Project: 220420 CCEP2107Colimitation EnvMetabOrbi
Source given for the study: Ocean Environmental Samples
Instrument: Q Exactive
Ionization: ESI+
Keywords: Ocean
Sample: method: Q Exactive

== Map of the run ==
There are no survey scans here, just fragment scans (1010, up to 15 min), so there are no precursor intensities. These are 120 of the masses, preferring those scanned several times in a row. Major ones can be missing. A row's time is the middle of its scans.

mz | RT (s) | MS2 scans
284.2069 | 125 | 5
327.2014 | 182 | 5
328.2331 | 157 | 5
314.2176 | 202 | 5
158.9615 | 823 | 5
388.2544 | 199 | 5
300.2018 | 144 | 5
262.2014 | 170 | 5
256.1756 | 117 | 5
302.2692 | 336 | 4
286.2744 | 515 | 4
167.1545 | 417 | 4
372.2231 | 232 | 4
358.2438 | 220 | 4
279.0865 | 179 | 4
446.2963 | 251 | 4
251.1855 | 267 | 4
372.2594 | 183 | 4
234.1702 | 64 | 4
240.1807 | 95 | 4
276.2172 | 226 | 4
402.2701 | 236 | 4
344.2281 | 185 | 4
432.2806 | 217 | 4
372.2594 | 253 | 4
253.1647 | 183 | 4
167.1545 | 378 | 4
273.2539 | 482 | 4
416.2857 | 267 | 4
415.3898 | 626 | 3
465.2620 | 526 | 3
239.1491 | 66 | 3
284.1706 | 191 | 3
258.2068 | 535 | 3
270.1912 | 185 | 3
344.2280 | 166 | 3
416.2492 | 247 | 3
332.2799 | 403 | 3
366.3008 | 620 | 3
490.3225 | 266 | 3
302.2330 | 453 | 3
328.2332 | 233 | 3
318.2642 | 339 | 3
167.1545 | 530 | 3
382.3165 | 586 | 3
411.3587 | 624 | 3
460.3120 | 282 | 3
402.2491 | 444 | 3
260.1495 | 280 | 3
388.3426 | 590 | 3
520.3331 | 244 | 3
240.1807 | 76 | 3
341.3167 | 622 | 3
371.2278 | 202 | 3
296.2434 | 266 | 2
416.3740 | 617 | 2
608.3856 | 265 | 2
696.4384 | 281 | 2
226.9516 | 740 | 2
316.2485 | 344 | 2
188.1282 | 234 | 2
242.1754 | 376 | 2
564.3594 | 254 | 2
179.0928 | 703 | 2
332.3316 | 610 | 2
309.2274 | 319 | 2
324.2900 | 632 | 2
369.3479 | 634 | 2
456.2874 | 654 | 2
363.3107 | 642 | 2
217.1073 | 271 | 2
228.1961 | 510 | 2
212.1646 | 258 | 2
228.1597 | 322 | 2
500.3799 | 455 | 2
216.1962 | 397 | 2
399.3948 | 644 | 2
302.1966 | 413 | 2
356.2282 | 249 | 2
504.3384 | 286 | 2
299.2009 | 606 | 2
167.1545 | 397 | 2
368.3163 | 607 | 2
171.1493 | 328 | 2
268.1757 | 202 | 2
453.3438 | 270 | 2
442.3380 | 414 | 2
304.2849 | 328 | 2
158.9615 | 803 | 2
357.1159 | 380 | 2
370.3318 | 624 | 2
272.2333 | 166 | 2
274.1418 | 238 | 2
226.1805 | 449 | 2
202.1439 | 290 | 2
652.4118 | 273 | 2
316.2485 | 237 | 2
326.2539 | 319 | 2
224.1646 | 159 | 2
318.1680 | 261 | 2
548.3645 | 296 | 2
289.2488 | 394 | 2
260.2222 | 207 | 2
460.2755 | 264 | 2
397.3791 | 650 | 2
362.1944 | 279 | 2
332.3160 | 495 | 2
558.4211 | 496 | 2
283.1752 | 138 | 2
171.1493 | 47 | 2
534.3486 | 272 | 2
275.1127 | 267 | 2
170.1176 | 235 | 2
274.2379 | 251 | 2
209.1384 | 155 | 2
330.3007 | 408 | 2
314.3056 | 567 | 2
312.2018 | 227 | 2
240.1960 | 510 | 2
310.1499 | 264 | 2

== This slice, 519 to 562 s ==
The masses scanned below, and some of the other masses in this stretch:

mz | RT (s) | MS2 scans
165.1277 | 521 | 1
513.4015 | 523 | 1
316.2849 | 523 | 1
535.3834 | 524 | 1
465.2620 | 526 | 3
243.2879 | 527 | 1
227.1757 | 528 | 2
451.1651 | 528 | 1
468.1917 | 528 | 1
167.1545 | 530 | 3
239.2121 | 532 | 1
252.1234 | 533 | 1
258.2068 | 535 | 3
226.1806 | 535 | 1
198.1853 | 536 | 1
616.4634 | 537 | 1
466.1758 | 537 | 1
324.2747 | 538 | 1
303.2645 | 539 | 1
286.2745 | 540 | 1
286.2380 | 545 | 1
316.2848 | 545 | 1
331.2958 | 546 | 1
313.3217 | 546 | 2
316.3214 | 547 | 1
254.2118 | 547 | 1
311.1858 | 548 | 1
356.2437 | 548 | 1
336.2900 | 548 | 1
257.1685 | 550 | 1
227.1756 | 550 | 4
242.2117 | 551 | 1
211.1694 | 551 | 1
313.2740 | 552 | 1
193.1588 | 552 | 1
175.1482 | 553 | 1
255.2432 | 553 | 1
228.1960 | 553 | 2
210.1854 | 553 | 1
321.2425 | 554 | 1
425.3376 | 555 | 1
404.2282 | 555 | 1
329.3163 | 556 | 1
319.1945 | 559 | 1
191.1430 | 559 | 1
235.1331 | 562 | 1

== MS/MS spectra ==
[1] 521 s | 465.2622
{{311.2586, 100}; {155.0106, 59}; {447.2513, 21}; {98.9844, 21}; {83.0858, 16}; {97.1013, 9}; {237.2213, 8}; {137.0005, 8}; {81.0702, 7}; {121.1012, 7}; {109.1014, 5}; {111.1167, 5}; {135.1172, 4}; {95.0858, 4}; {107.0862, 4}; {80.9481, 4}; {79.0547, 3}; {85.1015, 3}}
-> Tentatively the lipid LPG 16:1 (C22H43O9P, [M+H-H2O]+).
Peak formulas, by exact mass: m/z 81.0702 C6H9+; m/z 83.0858 C6H11+; m/z 95.0858 C7H11+; m/z 97.1013 C7H13+; m/z 98.9844 H4O4P+; m/z 109.1014 C8H13+; m/z 111.1167 C8H15+; m/z 121.1012 C9H13+; m/z 135.1172 C10H15+; m/z 137.0005 C3H6O4P+; m/z 155.0106 C3H8O5P+; m/z 237.2213 C16H29O+; m/z 311.2586 C19H35O3+; m/z 447.2513 C22H40O7P+ loss of H2O

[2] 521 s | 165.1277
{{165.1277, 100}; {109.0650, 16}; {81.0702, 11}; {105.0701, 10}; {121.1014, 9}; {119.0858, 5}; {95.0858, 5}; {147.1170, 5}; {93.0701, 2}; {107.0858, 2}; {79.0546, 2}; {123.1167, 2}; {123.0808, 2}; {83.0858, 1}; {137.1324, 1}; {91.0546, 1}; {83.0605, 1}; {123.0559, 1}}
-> Composition C11H17O+; not identified further.
Peak formulas, by exact mass: m/z 79.0546 C6H7+ loss of C5H10O; m/z 81.0702 C6H9+ loss of C5H8O; m/z 83.0858 C6H11+ loss of C5H6O; m/z 91.0546 C7H7+ loss of C4H10O; m/z 93.0701 C7H9+ loss of C4H8O; m/z 95.0858 C7H11+ loss of C4H6O; m/z 105.0701 C8H9+ loss of C3H8O; m/z 107.0858 C8H11+ loss of C3H6O; m/z 109.0650 C7H9O+ loss of C4H8; m/z 119.0858 C9H11+ loss of C2H6O; m/z 121.1014 C9H13+ loss of C2H4O; m/z 123.0808 C8H11O+ loss of C3H6; m/z 123.1167 C9H15+ loss of C2H2O; m/z 137.1324 C10H17+ loss of CO; m/z 147.1170 C11H15+ loss of H2O; m/z 165.1277 C11H17O+ (precursor)

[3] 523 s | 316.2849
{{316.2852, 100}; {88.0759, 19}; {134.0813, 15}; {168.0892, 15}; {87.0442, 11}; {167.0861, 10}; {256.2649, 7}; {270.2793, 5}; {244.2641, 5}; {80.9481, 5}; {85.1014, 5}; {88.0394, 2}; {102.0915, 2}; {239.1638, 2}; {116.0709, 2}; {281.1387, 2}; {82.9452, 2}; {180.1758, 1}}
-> Ion C18H38NO3+, likely [M+H]+ of C18H37NO3; structure open.
Peak formulas, by exact mass: m/z 85.1014 C6H13+; m/z 87.0442 C4H7O2+; m/z 88.0394 C3H6NO2+; m/z 88.0759 C4H10NO+; m/z 102.0915 C5H12NO+; m/z 116.0709 C5H10NO2+; m/z 134.0813 C5H12NO3+; m/z 244.2641 C15H34NO+ loss of C3H4O2; m/z 256.2649 C16H34NO+ loss of C2H4O2; m/z 270.2793 C17H36NO+ loss of CH2O2; m/z 316.2852 C18H38NO3+ (precursor)

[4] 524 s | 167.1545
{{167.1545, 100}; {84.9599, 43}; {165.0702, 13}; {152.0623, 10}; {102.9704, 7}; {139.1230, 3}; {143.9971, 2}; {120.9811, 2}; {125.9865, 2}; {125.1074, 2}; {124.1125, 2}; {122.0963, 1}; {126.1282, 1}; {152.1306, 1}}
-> Composition C10H19N2+; not identified further. This scan alone may not settle the call.

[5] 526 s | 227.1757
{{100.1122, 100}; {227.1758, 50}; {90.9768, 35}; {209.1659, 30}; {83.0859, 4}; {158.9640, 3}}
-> Tentatively 1,8-diazacyclotetradecane-2,7-dione, O=C1CCCCC(=O)NCCCCCCN1 (C12H22N2O2, [M+H]+).
Candidates for C12H22N2O2 [M+H]+, with the chance of each: 1,8-diazacyclotetradecane-2,7-dione, O=C1CCCCC(=O)NCCCCCCN1 0.65; none of these 0.35
Peak formulas, by exact mass: m/z 83.0859 C6H11+; m/z 100.1122 C6H14N+; m/z 209.1659 C12H21N2O+ loss of H2O; m/z 227.1758 C12H23N2O2+ (precursor)

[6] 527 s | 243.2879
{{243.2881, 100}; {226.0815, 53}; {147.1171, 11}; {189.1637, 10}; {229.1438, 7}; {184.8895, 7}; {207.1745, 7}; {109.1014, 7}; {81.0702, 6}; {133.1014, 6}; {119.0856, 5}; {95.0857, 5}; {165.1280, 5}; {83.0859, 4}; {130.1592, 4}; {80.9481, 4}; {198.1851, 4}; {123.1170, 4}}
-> No annotation.

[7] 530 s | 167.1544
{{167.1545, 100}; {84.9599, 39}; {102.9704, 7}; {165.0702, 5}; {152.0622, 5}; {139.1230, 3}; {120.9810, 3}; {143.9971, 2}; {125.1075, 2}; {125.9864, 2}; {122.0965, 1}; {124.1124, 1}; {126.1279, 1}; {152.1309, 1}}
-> Composition C10H19N2+; not identified further. This scan alone may not settle the call.

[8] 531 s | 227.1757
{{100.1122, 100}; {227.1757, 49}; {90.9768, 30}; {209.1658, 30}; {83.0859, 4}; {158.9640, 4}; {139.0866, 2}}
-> Tentatively 1,8-diazacyclotetradecane-2,7-dione, O=C1CCCCC(=O)NCCCCCCN1 (C12H22N2O2, [M+H]+).
Candidates for C12H22N2O2 [M+H]+, with the chance of each: 1,8-diazacyclotetradecane-2,7-dione, O=C1CCCCC(=O)NCCCCCCN1 0.65; none of these 0.35
Peak formulas, by exact mass: m/z 100.1122 C6H14N+; m/z 209.1658 C12H21N2O+ loss of H2O; m/z 227.1757 C12H23N2O2+ (precursor)

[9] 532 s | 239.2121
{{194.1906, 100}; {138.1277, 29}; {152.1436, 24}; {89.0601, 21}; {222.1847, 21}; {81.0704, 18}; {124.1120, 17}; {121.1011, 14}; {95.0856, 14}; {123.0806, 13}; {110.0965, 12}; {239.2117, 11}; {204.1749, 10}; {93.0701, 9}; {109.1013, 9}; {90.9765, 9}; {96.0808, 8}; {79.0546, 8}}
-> Best ion formula, uncertain: C14H27N2O+.
Peak formulas, by exact mass: m/z 79.0546 C6H7+; m/z 81.0704 C6H9+; m/z 93.0701 C7H9+; m/z 95.0856 C7H11+; m/z 96.0808 C6H10N+; m/z 109.1013 C8H13+; m/z 110.0965 C7H12N+; m/z 121.1011 C9H13+; m/z 123.0806 C8H11O+; m/z 124.1120 C8H14N+; m/z 138.1277 C9H16N+; m/z 152.1436 C10H18N+ loss of C4H9NO; m/z 194.1906 C13H24N+ loss of CH3NO; m/z 204.1749 C14H22N+ loss of H2O + NH3; m/z 222.1847 C14H24NO+ loss of NH3; m/z 239.2117 C14H27N2O+ (precursor)

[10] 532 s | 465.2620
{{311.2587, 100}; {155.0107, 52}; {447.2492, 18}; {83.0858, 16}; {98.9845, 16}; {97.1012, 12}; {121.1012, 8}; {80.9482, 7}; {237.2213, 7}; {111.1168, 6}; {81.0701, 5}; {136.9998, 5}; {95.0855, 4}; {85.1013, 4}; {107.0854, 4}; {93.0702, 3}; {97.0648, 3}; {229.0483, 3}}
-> Tentatively the lipid LPG 16:1 (C22H43O9P, [M+H-H2O]+).
Peak formulas, by exact mass: m/z 81.0701 C6H9+; m/z 83.0858 C6H11+; m/z 97.1012 C7H13+; m/z 98.9845 H4O4P+; m/z 111.1168 C8H15+; m/z 121.1012 C9H13+; m/z 136.9998 C3H6O4P+; m/z 155.0107 C3H8O5P+; m/z 237.2213 C16H29O+; m/z 311.2587 C19H35O3+

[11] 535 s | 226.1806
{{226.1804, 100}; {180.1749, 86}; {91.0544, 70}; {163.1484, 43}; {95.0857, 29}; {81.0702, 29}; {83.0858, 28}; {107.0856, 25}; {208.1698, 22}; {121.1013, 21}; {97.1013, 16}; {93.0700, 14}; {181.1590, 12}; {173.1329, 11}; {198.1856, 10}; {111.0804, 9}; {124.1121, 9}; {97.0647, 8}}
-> Level 3: related to the [M+H-H2O]+ ion of Brassylic acid, O=C(O)CCCCCCCCCCCC(=O)O, with +HN -O (-0.9840 Da). That gives C13H24NO2+. Treat the relationship as a lead only.
Peak formulas, by exact mass: m/z 81.0702 C6H9+; m/z 83.0858 C6H11+; m/z 91.0544 C7H7+; m/z 93.0700 C7H9+; m/z 95.0857 C7H11+; m/z 97.0647 C6H9O+; m/z 97.1013 C7H13+; m/z 107.0856 C8H11+; m/z 111.0804 C7H11O+; m/z 121.1013 C9H13+; m/z 124.1121 C8H14N+; m/z 163.1484 C12H19+ loss of CH5NO2; m/z 173.1329 C13H17+ loss of 2 H2O + NH3; m/z 180.1749 C12H22N+ loss of CH2O2; m/z 181.1590 C12H21O+ loss of CH3NO; m/z 208.1698 C13H22NO+ loss of H2O; m/z 226.1804 C13H24NO2+ (precursor)

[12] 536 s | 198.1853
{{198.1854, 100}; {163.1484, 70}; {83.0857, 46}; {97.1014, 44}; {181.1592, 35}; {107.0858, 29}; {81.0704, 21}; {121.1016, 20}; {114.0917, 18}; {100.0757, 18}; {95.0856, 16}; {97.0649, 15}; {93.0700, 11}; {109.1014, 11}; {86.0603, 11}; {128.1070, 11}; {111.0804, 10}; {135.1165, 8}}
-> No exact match. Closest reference: 3-hydroxylauric acid, CCCCCCCCCC(O)CC(=O)O ([M+H-H2O]+ 199.1693), shifted by -0.9840 (+HN -O). Ion formula C12H24NO+. Reads as O replaced by NH (such as acid to amide).
Peak formulas, by exact mass: m/z 81.0704 C6H9+; m/z 83.0857 C6H11+; m/z 86.0603 C4H8NO+; m/z 93.0700 C7H9+; m/z 95.0856 C7H11+; m/z 97.0649 C6H9O+; m/z 97.1014 C7H13+; m/z 100.0757 C5H10NO+ loss of C7H14; m/z 107.0858 C8H11+; m/z 109.1014 C8H13+ loss of C4H11NO; m/z 111.0804 C7H11O+ loss of C5H13N; m/z 114.0917 C6H12NO+ loss of C6H12; m/z 121.1016 C9H13+; m/z 128.1070 C7H14NO+ loss of C5H10; m/z 135.1165 C10H15+; m/z 163.1484 C12H19+ loss of H2O + NH3; m/z 181.1592 C12H21O+ loss of NH3; m/z 198.1854 C12H24NO+ (precursor)

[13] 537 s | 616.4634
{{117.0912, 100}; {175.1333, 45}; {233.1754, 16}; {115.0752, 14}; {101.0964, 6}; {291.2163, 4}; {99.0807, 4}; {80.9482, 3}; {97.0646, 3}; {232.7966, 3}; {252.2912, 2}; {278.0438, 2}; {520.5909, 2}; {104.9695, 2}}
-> PPG (10), CC(O)COC(C)COC(C)COC(C)COC(C)COC(C)COC(C)COC(C)COC(C)COC(C)CO or a close isomer (C30H62O11, [M+NH4]+). Class: Organooxygen compounds.
Candidates for C30H62O11 [M+NH4]+, with the chance of each: PPG (10), CC(O)COC(C)COC(C)COC(C)COC(C)COC(C)COC(C)COC(C)COC(C)COC(C)CO 0.48; CC(O)COC(C)COC(C)COC(C)COC(C)COCC(C)OCC(C)OCC(C)OCC(C)OCC(C)O 0.10; none of these 0.42
Peak formulas, by exact mass: m/z 99.0807 C6H11O+; m/z 101.0964 C6H13O+; m/z 115.0752 C6H11O2+; m/z 117.0912 C6H13O2+; m/z 175.1333 C9H19O3+; m/z 233.1754 C12H25O4+; m/z 291.2163 C15H31O5+

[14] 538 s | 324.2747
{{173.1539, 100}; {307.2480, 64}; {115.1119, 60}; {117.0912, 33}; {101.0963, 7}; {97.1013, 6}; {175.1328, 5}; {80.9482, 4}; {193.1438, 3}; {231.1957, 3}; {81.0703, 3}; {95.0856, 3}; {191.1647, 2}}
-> Ion C16H38NO5+, likely [M+NH4]+ of C16H34O5; structure open. Class: Organooxygen compounds.
Candidates for C16H34O5 [M+NH4]+, with the chance of each: CCCCOCC(C)OCC(C)OCC(C)OCC(C)O 0.45; 3-[3-[3-(3-butoxypropoxy)propoxy]propoxy]propan-1-ol, CCCCOCCCOCCCOCCCOCCCO 0.16; 2-[2-[2-(2-butoxypropoxy)propoxy]propoxy]propan-1-ol, CCCCOC(C)COC(C)COC(C)COC(C)CO 0.04; none of these 0.35
Peak formulas, by exact mass: m/z 97.1013 C7H13+; m/z 101.0963 C6H13O+; m/z 115.1119 C7H15O+; m/z 117.0912 C6H13O2+; m/z 173.1539 C10H21O2+; m/z 175.1328 C9H19O3+; m/z 307.2480 C16H35O5+ loss of NH3

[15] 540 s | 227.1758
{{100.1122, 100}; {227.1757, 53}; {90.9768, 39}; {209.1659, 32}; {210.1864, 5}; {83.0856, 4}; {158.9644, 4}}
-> Tentatively 1,8-diazacyclotetradecane-2,7-dione, O=C1CCCCC(=O)NCCCCCCN1 (C12H22N2O2, [M+H]+).
Candidates for C12H22N2O2 [M+H]+, with the chance of each: 1,8-diazacyclotetradecane-2,7-dione, O=C1CCCCC(=O)NCCCCCCN1 0.65; none of these 0.35
Peak formulas, by exact mass: m/z 83.0856 C6H11+; m/z 100.1122 C6H14N+; m/z 209.1659 C12H21N2O+ loss of H2O; m/z 227.1757 C12H23N2O2+ (precursor)

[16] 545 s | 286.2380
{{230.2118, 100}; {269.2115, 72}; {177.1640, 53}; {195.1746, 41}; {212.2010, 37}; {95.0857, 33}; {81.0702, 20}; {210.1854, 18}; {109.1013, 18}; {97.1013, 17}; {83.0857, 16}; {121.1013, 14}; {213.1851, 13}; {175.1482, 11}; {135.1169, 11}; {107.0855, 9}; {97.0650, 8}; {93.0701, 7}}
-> Composition C16H32NO3+; not identified further.
Peak formulas, by exact mass: m/z 81.0702 C6H9+; m/z 83.0857 C6H11+; m/z 93.0701 C7H9+; m/z 95.0857 C7H11+; m/z 97.0650 C6H9O+; m/z 97.1013 C7H13+; m/z 107.0855 C8H11+; m/z 109.1013 C8H13+; m/z 121.1013 C9H13+; m/z 135.1169 C10H15+; m/z 175.1482 C13H19+; m/z 177.1640 C13H21+; m/z 195.1746 C13H23O+ loss of C3H9NO2; m/z 210.1854 C13H24NO+ loss of C3H8O2; m/z 212.2010 C13H26NO+ loss of C3H6O2; m/z 213.1851 C13H25O2+ loss of C3H7NO; m/z 230.2118 C13H28NO2+ loss of C3H4O; m/z 269.2115 C16H29O3+ loss of NH3

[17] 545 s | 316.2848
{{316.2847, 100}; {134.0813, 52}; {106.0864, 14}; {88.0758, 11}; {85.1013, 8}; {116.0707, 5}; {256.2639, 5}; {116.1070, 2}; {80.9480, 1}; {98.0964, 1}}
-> Composition C18H38NO3+; not identified further.
Peak formulas, by exact mass: m/z 85.1013 C6H13+; m/z 88.0758 C4H10NO+; m/z 106.0864 C4H12NO2+; m/z 116.0707 C5H10NO2+; m/z 134.0813 C5H12NO3+; m/z 256.2639 C16H34NO+ loss of C2H4O2; m/z 316.2847 C18H38NO3+ (precursor)

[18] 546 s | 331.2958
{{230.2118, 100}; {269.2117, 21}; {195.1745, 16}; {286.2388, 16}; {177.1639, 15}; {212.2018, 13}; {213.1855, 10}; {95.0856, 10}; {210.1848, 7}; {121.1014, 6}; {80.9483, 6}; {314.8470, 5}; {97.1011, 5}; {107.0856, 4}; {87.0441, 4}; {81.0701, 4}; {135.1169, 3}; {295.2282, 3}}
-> Precursor loses C2H7N to 286.2388. By mass alone: 121.1014 C9H13+, 95.0856 C7H11+. Tentative formulas, best first: C18H39N2O3+, score 0.36.

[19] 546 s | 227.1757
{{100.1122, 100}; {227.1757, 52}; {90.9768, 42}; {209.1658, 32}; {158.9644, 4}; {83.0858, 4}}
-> Tentatively 1,8-diazacyclotetradecane-2,7-dione, O=C1CCCCC(=O)NCCCCCCN1 (C12H22N2O2, [M+H]+).
Candidates for C12H22N2O2 [M+H]+, with the chance of each: 1,8-diazacyclotetradecane-2,7-dione, O=C1CCCCC(=O)NCCCCCCN1 0.65; none of these 0.35
Peak formulas, by exact mass: m/z 100.1122 C6H14N+; m/z 209.1658 C12H21N2O+ loss of H2O; m/z 227.1757 C12H23N2O2+ (precursor)

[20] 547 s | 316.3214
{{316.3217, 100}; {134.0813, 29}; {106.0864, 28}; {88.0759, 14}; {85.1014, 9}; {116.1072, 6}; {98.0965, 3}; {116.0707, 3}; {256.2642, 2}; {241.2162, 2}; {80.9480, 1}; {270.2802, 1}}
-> Composition C19H42NO2+; not identified further.
Candidates, with the chance of each: 2-[2-hydroxyethyl(pentadecyl)amino]ethanol, CCCCCCCCCCCCCCCN(CCO)CCO as [M+H]+ 0.16; FA 19:0, CCCCCCCCCCCCCCCCCCC(=O)O as [M+NH4]+ 0.11; Methyl stearate, CCCCCCCCCCCCCCCCCC(=O)OC as [M+NH4]+ 0.07; none of these 0.66
Peak formulas, by exact mass: m/z 85.1014 C6H13+; m/z 88.0759 C4H10NO+; m/z 98.0965 C6H12N+; m/z 106.0864 C4H12NO2+; m/z 116.1072 C6H14NO+; m/z 256.2642 C16H34NO+ loss of C3H8O; m/z 316.3217 C19H42NO2+ (precursor)

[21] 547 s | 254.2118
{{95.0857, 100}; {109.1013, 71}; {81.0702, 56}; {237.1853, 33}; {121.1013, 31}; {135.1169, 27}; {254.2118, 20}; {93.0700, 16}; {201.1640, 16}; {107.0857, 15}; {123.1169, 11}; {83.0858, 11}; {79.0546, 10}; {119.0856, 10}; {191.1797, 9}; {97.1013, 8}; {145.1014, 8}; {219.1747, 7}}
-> Composition C15H28NO2+; not identified further.
Peak formulas, by exact mass: m/z 79.0546 C6H7+; m/z 81.0702 C6H9+; m/z 83.0858 C6H11+; m/z 93.0700 C7H9+; m/z 95.0857 C7H11+; m/z 97.1013 C7H13+; m/z 107.0857 C8H11+; m/z 109.1013 C8H13+; m/z 119.0856 C9H11+; m/z 121.1013 C9H13+; m/z 123.1169 C9H15+; m/z 135.1169 C10H15+; m/z 191.1797 C14H23+ loss of CH5NO2; m/z 201.1640 C15H21+ loss of 2 H2O + NH3; m/z 219.1747 C15H23O+ loss of H2O + NH3; m/z 237.1853 C15H25O2+ loss of NH3; m/z 254.2118 C15H28NO2+ (precursor)

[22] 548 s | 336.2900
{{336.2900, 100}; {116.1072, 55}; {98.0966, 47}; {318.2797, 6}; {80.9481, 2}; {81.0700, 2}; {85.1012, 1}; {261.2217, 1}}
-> Ion C21H38NO2+, likely [M+H]+ of C21H37NO2; structure open.
Peak formulas, by exact mass: m/z 98.0966 C6H12N+; m/z 116.1072 C6H14NO+; m/z 318.2797 C21H36NO+ loss of H2O; m/z 336.2900 C21H38NO2+ (precursor)

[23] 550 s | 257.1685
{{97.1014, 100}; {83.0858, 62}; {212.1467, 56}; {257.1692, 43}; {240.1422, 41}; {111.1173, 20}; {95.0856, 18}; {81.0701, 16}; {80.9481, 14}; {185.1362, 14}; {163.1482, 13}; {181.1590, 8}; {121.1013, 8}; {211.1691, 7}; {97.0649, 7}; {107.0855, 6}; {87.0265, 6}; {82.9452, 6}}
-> Composition C13H25N2OS+; not identified further.
Peak formulas, by exact mass: m/z 81.0701 C6H9+; m/z 83.0858 C6H11+; m/z 87.0265 C4H7S+; m/z 95.0856 C7H11+; m/z 97.0649 C6H9O+; m/z 97.1014 C7H13+; m/z 107.0855 C8H11+; m/z 111.1173 C8H15+; m/z 121.1013 C9H13+; m/z 163.1482 C12H19+ loss of CH6N2OS; m/z 181.1590 C12H21O+ loss of CH4N2S; m/z 185.1362 C11H21S+ loss of C2H4N2O; m/z 212.1467 C12H22NS+ loss of CH3NO; m/z 240.1422 C13H22NOS+ loss of NH3; m/z 257.1692 C13H25N2OS+ (precursor)

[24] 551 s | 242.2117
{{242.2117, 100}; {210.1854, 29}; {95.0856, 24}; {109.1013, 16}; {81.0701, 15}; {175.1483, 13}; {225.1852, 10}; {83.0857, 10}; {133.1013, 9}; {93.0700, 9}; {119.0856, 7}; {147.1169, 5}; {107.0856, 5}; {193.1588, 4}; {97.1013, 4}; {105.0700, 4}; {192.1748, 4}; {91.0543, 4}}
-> Composition C14H28NO2+; not identified further.
Peak formulas, by exact mass: m/z 81.0701 C6H9+; m/z 83.0857 C6H11+; m/z 91.0543 C7H7+; m/z 93.0700 C7H9+; m/z 95.0856 C7H11+; m/z 97.1013 C7H13+; m/z 105.0700 C8H9+; m/z 107.0856 C8H11+; m/z 109.1013 C8H13+; m/z 119.0856 C9H11+; m/z 133.1013 C10H13+; m/z 147.1169 C11H15+; m/z 175.1483 C13H19+; m/z 192.1748 C13H22N+; m/z 193.1588 C13H21O+; m/z 210.1854 C13H24NO+ loss of CH4O; m/z 225.1852 C14H25O2+ loss of NH3; m/z 242.2117 C14H28NO2+ (precursor)

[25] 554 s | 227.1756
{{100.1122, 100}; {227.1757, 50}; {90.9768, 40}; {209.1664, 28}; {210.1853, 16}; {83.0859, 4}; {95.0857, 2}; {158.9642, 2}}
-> Tentatively 1,8-diazacyclotetradecane-2,7-dione, O=C1CCCCC(=O)NCCCCCCN1 (C12H22N2O2, [M+H]+).
Candidates for C12H22N2O2 [M+H]+, with the chance of each: 1,8-diazacyclotetradecane-2,7-dione, O=C1CCCCC(=O)NCCCCCCN1 0.64; none of these 0.36
Peak formulas, by exact mass: m/z 83.0859 C6H11+; m/z 100.1122 C6H14N+; m/z 227.1757 C12H23N2O2+ (precursor)

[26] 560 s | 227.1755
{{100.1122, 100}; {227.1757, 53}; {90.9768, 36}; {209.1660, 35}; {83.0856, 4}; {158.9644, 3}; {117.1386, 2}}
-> Tentatively 1,8-diazacyclotetradecane-2,7-dione, O=C1CCCCC(=O)NCCCCCCN1 (C12H22N2O2, [M+H]+).
Candidates for C12H22N2O2 [M+H]+, with the chance of each: 1,8-diazacyclotetradecane-2,7-dione, O=C1CCCCC(=O)NCCCCCCN1 0.65; none of these 0.35
Peak formulas, by exact mass: m/z 100.1122 C6H14N+; m/z 209.1660 C12H21N2O+ loss of H2O; m/z 227.1757 C12H23N2O2+ (precursor)

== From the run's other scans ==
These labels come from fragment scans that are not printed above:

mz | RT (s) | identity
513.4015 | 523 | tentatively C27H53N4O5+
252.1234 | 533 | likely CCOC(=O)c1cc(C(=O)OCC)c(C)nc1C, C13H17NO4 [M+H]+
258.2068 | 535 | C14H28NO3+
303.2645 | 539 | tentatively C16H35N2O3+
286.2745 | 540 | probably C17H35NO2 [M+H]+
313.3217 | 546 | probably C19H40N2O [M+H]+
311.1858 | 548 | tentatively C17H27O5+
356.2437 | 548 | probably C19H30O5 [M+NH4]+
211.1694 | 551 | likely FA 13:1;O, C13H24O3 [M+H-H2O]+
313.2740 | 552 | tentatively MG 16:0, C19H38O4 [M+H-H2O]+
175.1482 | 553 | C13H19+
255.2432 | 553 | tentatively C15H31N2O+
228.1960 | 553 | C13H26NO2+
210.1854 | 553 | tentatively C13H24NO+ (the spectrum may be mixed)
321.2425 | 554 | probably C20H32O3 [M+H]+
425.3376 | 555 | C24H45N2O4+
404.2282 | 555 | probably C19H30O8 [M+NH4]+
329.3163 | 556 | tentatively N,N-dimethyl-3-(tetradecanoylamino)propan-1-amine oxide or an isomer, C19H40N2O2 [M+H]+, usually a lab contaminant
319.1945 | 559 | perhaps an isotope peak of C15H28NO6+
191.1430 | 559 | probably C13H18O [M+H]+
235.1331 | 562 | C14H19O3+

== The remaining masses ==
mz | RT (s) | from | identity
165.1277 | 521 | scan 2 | C11H17O+
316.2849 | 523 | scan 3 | probably C18H37NO3 [M+H]+
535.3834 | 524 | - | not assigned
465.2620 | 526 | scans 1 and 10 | tentatively LPG 16:1, C22H43O9P [M+H-H2O]+
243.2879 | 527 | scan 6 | not assigned
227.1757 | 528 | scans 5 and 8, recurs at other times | tentatively 1,8-diazacyclotetradecane-2,7-dione, C12H22N2O2 [M+H]+, usually a lab contaminant (perhaps background, or a peak's tail)
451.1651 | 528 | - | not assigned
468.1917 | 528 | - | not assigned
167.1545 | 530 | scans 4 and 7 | probably C10H19N2+
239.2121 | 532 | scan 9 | tentatively C14H27N2O+
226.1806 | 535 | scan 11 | C13H24NO2+
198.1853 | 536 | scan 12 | C12H24NO+
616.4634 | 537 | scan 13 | PPG (10) or an isomer, C30H62O11 [M+NH4]+, usually a lab contaminant
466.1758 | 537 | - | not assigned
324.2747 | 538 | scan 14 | probably C16H34O5 [M+NH4]+
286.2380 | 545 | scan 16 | C16H32NO3+
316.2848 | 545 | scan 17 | C18H38NO3+
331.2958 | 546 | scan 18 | not assigned
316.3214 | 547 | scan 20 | C19H42NO2+
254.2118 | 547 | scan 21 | C15H28NO2+
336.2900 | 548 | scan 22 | probably C21H37NO2 [M+H]+
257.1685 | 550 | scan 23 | C13H25N2OS+
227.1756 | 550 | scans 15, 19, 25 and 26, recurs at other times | tentatively 1,8-diazacyclotetradecane-2,7-dione, C12H22N2O2 [M+H]+, usually a lab contaminant (perhaps background, or a peak's tail)
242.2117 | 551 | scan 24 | C14H28NO2+
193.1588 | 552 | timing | probably [M+H-2H2O]+ of the molecule that gives 211.1694 (likely FA 13:1;O)

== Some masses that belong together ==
- At 551 s, 2 masses probably come from one molecule, likely FA 13:1;O (C13H24O3): 211.1694 [M+H-H2O]+ and 193.1588 [M+H-2H2O]+.